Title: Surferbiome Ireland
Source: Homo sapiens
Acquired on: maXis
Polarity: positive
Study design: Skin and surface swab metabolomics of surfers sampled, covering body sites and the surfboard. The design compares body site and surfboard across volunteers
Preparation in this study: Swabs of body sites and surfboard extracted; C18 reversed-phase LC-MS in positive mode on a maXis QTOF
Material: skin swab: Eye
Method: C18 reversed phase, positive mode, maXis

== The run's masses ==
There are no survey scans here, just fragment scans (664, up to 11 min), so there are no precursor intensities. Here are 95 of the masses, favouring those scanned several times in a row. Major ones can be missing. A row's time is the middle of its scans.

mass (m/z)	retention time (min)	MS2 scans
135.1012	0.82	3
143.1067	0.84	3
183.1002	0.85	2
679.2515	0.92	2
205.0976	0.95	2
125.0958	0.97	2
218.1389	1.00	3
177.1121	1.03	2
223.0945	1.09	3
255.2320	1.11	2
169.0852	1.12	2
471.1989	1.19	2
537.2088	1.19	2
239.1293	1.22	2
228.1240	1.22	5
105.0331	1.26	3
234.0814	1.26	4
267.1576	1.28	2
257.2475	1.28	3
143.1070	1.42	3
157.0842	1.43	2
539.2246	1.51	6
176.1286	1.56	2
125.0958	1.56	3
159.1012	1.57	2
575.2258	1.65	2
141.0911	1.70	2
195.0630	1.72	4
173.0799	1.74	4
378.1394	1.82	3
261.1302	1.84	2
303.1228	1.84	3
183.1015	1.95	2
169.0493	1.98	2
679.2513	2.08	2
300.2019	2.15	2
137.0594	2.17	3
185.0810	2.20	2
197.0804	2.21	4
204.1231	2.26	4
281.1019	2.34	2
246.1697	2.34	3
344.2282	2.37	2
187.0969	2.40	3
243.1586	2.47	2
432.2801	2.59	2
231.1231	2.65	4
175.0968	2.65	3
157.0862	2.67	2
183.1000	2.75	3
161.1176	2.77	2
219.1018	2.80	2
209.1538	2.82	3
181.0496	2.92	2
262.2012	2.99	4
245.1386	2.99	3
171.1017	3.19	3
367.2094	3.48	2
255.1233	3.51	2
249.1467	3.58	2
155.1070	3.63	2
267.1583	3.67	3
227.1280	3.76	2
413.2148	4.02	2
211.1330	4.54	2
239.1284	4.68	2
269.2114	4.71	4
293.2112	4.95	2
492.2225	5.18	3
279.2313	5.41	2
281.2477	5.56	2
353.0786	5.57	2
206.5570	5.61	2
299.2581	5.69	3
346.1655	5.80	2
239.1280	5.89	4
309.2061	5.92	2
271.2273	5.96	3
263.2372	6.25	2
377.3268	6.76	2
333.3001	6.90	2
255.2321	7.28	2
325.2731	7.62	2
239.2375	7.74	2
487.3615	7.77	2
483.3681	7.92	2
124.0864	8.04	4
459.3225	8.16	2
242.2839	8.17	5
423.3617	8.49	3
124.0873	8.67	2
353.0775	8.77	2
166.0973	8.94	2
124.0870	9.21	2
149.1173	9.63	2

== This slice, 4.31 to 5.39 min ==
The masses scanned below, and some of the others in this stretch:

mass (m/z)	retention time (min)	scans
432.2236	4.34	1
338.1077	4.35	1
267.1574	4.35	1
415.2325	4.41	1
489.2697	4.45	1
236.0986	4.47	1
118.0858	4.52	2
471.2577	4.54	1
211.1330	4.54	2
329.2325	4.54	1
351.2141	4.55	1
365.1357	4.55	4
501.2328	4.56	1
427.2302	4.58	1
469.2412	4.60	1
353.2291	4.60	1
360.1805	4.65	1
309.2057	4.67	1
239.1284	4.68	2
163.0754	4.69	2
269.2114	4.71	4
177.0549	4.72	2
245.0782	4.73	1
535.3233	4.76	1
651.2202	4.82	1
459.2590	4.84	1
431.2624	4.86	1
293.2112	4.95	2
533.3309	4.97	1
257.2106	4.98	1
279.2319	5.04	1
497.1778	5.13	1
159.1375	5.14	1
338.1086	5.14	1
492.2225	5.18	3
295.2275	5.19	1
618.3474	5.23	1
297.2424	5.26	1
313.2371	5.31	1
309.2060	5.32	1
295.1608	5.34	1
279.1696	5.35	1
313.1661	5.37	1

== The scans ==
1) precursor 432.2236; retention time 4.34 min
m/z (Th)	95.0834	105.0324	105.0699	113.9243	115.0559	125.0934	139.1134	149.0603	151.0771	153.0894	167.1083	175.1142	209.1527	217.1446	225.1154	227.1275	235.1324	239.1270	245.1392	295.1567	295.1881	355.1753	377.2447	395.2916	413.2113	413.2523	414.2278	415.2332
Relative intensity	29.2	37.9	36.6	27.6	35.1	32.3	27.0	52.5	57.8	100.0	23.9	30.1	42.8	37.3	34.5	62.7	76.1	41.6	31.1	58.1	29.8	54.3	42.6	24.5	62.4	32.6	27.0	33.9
Best ion formula, uncertain: C20H34NO9+. Another ion of the same compound would help confirm this. Some main peaks are unassigned, so the spectrum may be mixed.

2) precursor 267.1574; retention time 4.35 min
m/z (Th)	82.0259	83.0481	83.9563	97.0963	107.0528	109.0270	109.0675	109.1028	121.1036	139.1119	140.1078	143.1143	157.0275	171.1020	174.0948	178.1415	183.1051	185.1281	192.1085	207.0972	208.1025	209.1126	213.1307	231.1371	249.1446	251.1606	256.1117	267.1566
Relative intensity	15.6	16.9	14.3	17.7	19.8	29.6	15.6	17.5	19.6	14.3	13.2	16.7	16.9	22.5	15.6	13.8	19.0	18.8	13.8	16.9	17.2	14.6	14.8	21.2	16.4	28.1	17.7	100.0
Best ion formula, uncertain: C13H24NaO4+. The call may need more than this one scan. Some main peaks are unassigned, so the spectrum may be mixed.

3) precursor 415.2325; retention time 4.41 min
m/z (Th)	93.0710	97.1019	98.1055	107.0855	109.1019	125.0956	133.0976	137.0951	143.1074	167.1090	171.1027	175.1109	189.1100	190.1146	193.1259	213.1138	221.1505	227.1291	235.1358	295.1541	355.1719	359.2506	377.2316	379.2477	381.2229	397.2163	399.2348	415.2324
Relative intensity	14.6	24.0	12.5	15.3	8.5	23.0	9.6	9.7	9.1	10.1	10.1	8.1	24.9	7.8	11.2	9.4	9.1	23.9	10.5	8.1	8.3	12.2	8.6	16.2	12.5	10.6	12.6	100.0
Fragments with one fitting formula: 143.1074 C8H15O2+, 109.1019 C8H13+, 107.0855 C8H11+, 97.1019 C7H13+.

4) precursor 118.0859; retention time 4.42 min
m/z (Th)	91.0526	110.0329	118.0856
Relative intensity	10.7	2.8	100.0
Ion formula C5H12NO2+; adduct and structure open. This scan alone may not settle the call.

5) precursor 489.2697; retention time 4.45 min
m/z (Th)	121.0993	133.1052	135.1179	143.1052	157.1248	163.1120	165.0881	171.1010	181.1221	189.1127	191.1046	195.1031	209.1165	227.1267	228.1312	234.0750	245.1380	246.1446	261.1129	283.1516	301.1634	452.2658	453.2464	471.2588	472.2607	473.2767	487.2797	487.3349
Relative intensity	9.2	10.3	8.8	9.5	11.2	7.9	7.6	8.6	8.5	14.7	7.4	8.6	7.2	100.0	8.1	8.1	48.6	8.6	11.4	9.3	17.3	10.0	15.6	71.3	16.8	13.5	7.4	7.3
Best ion formula, uncertain: C24H41O10+. Estimated probability 0.73.
Peak formulas, by exact mass: m/z 135.1179 C10H15+; m/z 163.1120 C11H15O+; m/z 171.1010 C9H15O3+; m/z 181.1221 C11H17O2+; m/z 189.1127 C9H17O4+; m/z 209.1165 C12H17O3+; m/z 227.1267 C12H19O4+; m/z 245.1380 C12H21O5+; m/z 261.1129 C15H17O4+; m/z 301.1634 C15H25O6+; m/z 453.2464 C24H37O8+; m/z 471.2588 C24H39O9+

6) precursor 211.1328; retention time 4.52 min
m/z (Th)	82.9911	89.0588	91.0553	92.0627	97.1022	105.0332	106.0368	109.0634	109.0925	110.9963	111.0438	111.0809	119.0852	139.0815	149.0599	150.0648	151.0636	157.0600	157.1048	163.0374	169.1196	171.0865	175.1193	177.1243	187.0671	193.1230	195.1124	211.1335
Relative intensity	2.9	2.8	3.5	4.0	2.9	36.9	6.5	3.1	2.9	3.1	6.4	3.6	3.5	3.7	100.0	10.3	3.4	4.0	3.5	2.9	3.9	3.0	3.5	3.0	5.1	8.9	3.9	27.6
C12H19O3+; most likely C12H18O3 as [M+H]+. No structure assigned. Estimated probability 0.92.
Peak formulas, by exact mass: m/z 105.0332 C7H5O+; m/z 111.0438 C6H7O2+; m/z 149.0599 C9H9O2+; m/z 193.1230 C12H17O2+; m/z 211.1335 C12H19O3+ (precursor)

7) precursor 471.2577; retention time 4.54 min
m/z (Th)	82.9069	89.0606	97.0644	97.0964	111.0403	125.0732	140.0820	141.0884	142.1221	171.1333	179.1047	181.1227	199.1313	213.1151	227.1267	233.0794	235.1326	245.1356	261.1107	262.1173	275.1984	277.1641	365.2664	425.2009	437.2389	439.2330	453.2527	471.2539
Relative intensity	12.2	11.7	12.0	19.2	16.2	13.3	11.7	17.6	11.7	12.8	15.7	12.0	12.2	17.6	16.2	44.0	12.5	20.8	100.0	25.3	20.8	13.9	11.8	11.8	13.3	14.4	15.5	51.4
Fragments with one fitting formula: 89.0606 C4H9O2+.

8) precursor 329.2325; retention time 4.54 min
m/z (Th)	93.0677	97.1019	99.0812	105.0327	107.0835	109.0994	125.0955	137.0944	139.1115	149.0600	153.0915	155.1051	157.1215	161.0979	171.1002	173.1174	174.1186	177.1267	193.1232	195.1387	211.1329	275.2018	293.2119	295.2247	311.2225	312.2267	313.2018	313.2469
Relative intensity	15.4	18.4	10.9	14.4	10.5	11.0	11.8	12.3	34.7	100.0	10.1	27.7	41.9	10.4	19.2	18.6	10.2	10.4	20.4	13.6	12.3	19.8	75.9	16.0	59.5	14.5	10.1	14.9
Ion formula C18H33O5+; adduct and structure open. Estimated probability 0.98.
Peak formulas, by exact mass: m/z 97.1019 C7H13+; m/z 99.0812 C6H11O+; m/z 105.0327 C7H5O+; m/z 125.0955 C8H13O+; m/z 139.1115 C9H15O+; m/z 149.0600 C9H9O2+; m/z 153.0915 C9H13O2+; m/z 157.1215 C9H17O2+; m/z 173.1174 C9H17O3+; m/z 177.1267 C12H17O+; m/z 195.1387 C12H19O2+; m/z 211.1329 C12H19O3+; m/z 275.2018 C18H27O2+; m/z 293.2119 C18H29O3+; m/z 311.2225 C18H31O4+; m/z 313.2018 C17H29O5+

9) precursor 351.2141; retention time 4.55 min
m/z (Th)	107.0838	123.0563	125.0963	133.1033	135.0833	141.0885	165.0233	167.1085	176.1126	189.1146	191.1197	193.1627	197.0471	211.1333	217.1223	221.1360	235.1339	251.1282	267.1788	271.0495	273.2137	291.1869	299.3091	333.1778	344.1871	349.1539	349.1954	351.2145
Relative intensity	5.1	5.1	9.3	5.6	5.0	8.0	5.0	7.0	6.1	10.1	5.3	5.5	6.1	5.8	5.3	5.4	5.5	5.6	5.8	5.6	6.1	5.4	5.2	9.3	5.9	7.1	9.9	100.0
Best ion formula, uncertain: C18H32NaO5+. Another ion of the same compound would help confirm this.

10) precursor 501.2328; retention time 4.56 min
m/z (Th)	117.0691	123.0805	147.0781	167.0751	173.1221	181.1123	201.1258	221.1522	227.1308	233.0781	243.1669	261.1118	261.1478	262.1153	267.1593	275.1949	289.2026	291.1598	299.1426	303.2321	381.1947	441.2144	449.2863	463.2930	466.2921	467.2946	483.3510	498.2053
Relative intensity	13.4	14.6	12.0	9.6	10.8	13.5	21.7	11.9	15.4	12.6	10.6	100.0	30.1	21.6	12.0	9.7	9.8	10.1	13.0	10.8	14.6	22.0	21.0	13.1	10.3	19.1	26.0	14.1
Fragments with one fitting formula: 117.0691 C9H9+.

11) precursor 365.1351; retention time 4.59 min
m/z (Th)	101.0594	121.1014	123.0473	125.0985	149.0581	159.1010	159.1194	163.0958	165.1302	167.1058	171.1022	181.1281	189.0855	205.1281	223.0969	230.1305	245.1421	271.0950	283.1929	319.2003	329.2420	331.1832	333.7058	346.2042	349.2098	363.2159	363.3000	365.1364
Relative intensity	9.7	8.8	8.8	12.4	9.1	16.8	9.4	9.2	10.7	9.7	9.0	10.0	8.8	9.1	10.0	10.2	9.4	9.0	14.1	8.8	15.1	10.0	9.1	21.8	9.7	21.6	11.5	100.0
Best ion formula, uncertain: C20H22NaO5+. Another ion of the same compound would help confirm this.

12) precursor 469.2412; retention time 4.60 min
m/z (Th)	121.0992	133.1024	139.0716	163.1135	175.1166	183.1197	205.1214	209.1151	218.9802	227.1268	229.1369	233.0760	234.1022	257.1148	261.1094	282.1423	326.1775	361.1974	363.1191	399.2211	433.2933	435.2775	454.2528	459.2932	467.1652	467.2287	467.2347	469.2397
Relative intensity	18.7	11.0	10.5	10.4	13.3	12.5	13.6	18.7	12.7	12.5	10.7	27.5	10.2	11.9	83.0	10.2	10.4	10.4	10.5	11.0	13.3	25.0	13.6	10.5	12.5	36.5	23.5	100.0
Best ion formula, uncertain: C22H38NaO9+. Another ion of the same compound would help confirm this.

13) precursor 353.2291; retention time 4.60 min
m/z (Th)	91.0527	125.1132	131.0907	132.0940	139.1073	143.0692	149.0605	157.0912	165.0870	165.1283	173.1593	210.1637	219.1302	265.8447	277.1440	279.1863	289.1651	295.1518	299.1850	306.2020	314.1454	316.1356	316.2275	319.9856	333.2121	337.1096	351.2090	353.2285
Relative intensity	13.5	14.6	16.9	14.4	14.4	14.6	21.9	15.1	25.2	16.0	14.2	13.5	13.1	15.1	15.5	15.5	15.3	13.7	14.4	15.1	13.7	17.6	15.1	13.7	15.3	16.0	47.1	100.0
No annotation.

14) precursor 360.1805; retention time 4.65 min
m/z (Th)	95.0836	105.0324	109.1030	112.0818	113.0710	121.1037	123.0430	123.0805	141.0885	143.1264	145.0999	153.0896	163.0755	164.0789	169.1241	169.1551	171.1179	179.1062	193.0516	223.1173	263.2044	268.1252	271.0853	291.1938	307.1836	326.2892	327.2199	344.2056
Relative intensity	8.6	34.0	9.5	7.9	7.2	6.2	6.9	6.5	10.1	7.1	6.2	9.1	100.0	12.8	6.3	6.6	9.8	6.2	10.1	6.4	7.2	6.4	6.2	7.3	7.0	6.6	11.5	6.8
C20H26NO5+; most likely C20H25NO5 as [M+H]+. No structure assigned. Estimated probability 0.80.
Peak formulas, by exact mass: m/z 123.0430 C7H7O2+; m/z 123.0805 C8H11O+; m/z 163.0755 C10H11O2+; m/z 171.1179 C13H15+; m/z 179.1062 C11H15O2+; m/z 193.0516 C13H7NO+•
Chance of each structure for C20H22O5 [M+NH4]+: Di(propylene glycol) dibenzoate, CC(COCC(C)OC(=O)c1ccccc1)OC(=O)c1ccccc1 19%; 2-(2-benzoyloxypropoxy)propyl benzoate, CC(COC(=O)c1ccccc1)OCC(C)OC(=O)c1ccccc1 4%; not listed 77%

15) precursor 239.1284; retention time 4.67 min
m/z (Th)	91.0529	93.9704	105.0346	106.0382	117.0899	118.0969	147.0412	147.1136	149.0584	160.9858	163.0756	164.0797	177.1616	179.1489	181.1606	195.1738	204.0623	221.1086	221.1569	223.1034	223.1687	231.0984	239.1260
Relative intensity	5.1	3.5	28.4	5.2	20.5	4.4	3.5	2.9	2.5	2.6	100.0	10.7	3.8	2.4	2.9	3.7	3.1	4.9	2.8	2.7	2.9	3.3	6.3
C13H19O4+; most likely C13H18O4 as [M+H]+. No structure assigned. This scan alone may not settle the call. Estimated probability 0.90.
Peak formulas, by exact mass: m/z 163.0756 C10H11O2+; m/z 239.1260 C13H19O4+ (precursor)
Chance of each structure for C13H18O4 [M+H]+: 1-(2-hydroxypropoxy)propan-2-yl benzoate, CC(O)COCC(C)OC(=O)c1ccccc1 35%; 1-(1-hydroxypropan-2-yloxy)propan-2-yl benzoate, CC(CO)OCC(C)OC(=O)c1ccccc1 9%; not listed 56%

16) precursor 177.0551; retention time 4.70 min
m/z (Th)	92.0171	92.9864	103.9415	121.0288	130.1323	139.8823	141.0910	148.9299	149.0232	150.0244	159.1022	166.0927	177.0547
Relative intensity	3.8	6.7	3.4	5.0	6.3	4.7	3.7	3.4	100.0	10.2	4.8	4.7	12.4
Ion formula C10H9O3+; adduct and structure open. This scan alone may not settle the call. Estimated probability 0.98.
Peak formulas, by exact mass: m/z 121.0288 C7H5O2+; m/z 149.0232 C8H5O3+; m/z 177.0547 C10H9O3+ (precursor)
Chance of each structure for C10H10O4 [M+H-H2O]+: Monoethyl phthalate, CCOC(=O)c1ccccc1C(=O)O 32%; not listed 68%

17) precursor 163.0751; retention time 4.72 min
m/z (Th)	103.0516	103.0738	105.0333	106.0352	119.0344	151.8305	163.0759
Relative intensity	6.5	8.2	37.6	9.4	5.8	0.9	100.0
C10H11O2+; most likely C10H10O2 as [M+H]+. No structure assigned. This scan alone may not settle the call. Estimated probability 0.77.
Peak formulas, by exact mass: m/z 105.0333 C7H5O+; m/z 163.0759 C10H11O2+ (precursor)
Chance of each structure for C10H10O2 [M+H]+: Benzoylacetone, CC(=O)CC(=O)c1ccccc1 48%; Allyl benzoate, C=CCOC(=O)c1ccccc1 9%; not listed 43%

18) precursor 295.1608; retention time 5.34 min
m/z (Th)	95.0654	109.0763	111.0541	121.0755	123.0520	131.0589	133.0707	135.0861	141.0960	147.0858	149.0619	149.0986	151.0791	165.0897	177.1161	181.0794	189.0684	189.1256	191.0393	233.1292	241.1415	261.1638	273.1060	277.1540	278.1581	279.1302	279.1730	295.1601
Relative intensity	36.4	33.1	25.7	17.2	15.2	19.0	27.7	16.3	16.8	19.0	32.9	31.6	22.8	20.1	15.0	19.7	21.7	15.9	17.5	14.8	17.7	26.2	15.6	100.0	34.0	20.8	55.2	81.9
Fragments with one fitting formula: 109.0763 C6H9N2+.

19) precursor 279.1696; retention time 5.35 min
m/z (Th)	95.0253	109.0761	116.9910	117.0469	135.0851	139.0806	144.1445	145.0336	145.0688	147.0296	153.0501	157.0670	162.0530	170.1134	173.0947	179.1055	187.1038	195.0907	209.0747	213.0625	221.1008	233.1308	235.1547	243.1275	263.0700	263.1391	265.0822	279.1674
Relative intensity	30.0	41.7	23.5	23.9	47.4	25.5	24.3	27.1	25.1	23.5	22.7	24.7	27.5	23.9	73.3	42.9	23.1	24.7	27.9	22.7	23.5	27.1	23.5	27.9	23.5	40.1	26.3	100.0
Fragments with one fitting formula: 109.0761 C6H9N2+.

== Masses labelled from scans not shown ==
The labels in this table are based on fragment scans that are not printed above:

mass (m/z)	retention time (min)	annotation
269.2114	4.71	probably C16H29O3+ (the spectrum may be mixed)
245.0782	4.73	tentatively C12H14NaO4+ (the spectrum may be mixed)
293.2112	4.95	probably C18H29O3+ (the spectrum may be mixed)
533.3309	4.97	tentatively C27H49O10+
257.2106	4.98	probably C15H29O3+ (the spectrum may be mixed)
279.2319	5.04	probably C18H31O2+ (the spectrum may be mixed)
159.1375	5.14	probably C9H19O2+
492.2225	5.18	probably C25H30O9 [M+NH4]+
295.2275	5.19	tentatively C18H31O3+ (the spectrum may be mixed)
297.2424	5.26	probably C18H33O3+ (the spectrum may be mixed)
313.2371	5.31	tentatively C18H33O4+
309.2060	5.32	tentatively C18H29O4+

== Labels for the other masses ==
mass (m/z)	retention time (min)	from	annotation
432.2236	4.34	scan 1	tentatively C20H34NO9+ (the spectrum may be mixed)
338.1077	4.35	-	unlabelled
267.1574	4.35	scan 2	tentatively C13H24NaO4+ (the spectrum may be mixed)
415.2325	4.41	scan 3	unlabelled
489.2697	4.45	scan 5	tentatively C24H41O10+
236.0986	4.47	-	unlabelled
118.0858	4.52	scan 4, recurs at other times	probably C5H12NO2+ (perhaps background, or a peak's tail)
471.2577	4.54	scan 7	unlabelled
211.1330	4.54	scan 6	probably C12H18O3 [M+H]+
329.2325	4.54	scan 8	C18H33O5+
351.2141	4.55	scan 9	tentatively C18H32NaO5+
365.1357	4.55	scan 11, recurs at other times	tentatively C20H22NaO5+ (perhaps background, or a peak's tail)
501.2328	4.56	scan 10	unlabelled
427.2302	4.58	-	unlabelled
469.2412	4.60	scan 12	tentatively C22H38NaO9+
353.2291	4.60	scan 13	unlabelled
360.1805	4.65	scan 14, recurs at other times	probably C20H25NO5 [M+H]+ (perhaps background, or a peak's tail)
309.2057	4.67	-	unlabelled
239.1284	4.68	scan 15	probably C13H18O4 [M+H]+
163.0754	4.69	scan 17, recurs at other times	probably C10H10O2 [M+H]+ (perhaps background, or a peak's tail)
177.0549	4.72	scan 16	probably C10H9O3+
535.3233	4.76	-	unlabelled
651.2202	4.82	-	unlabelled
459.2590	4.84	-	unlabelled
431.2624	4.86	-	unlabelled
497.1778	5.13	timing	probably [M+Na]+ of the molecule that gives 492.2225 (C25H30O9)
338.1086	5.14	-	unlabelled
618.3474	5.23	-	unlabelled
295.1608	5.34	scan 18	unlabelled
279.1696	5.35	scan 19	unlabelled
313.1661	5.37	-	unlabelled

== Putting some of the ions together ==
- At 5.18 min, 2 masses probably come from one molecule, C25H30O9: 492.2225 [M+NH4]+ and 497.1778 [M+Na]+.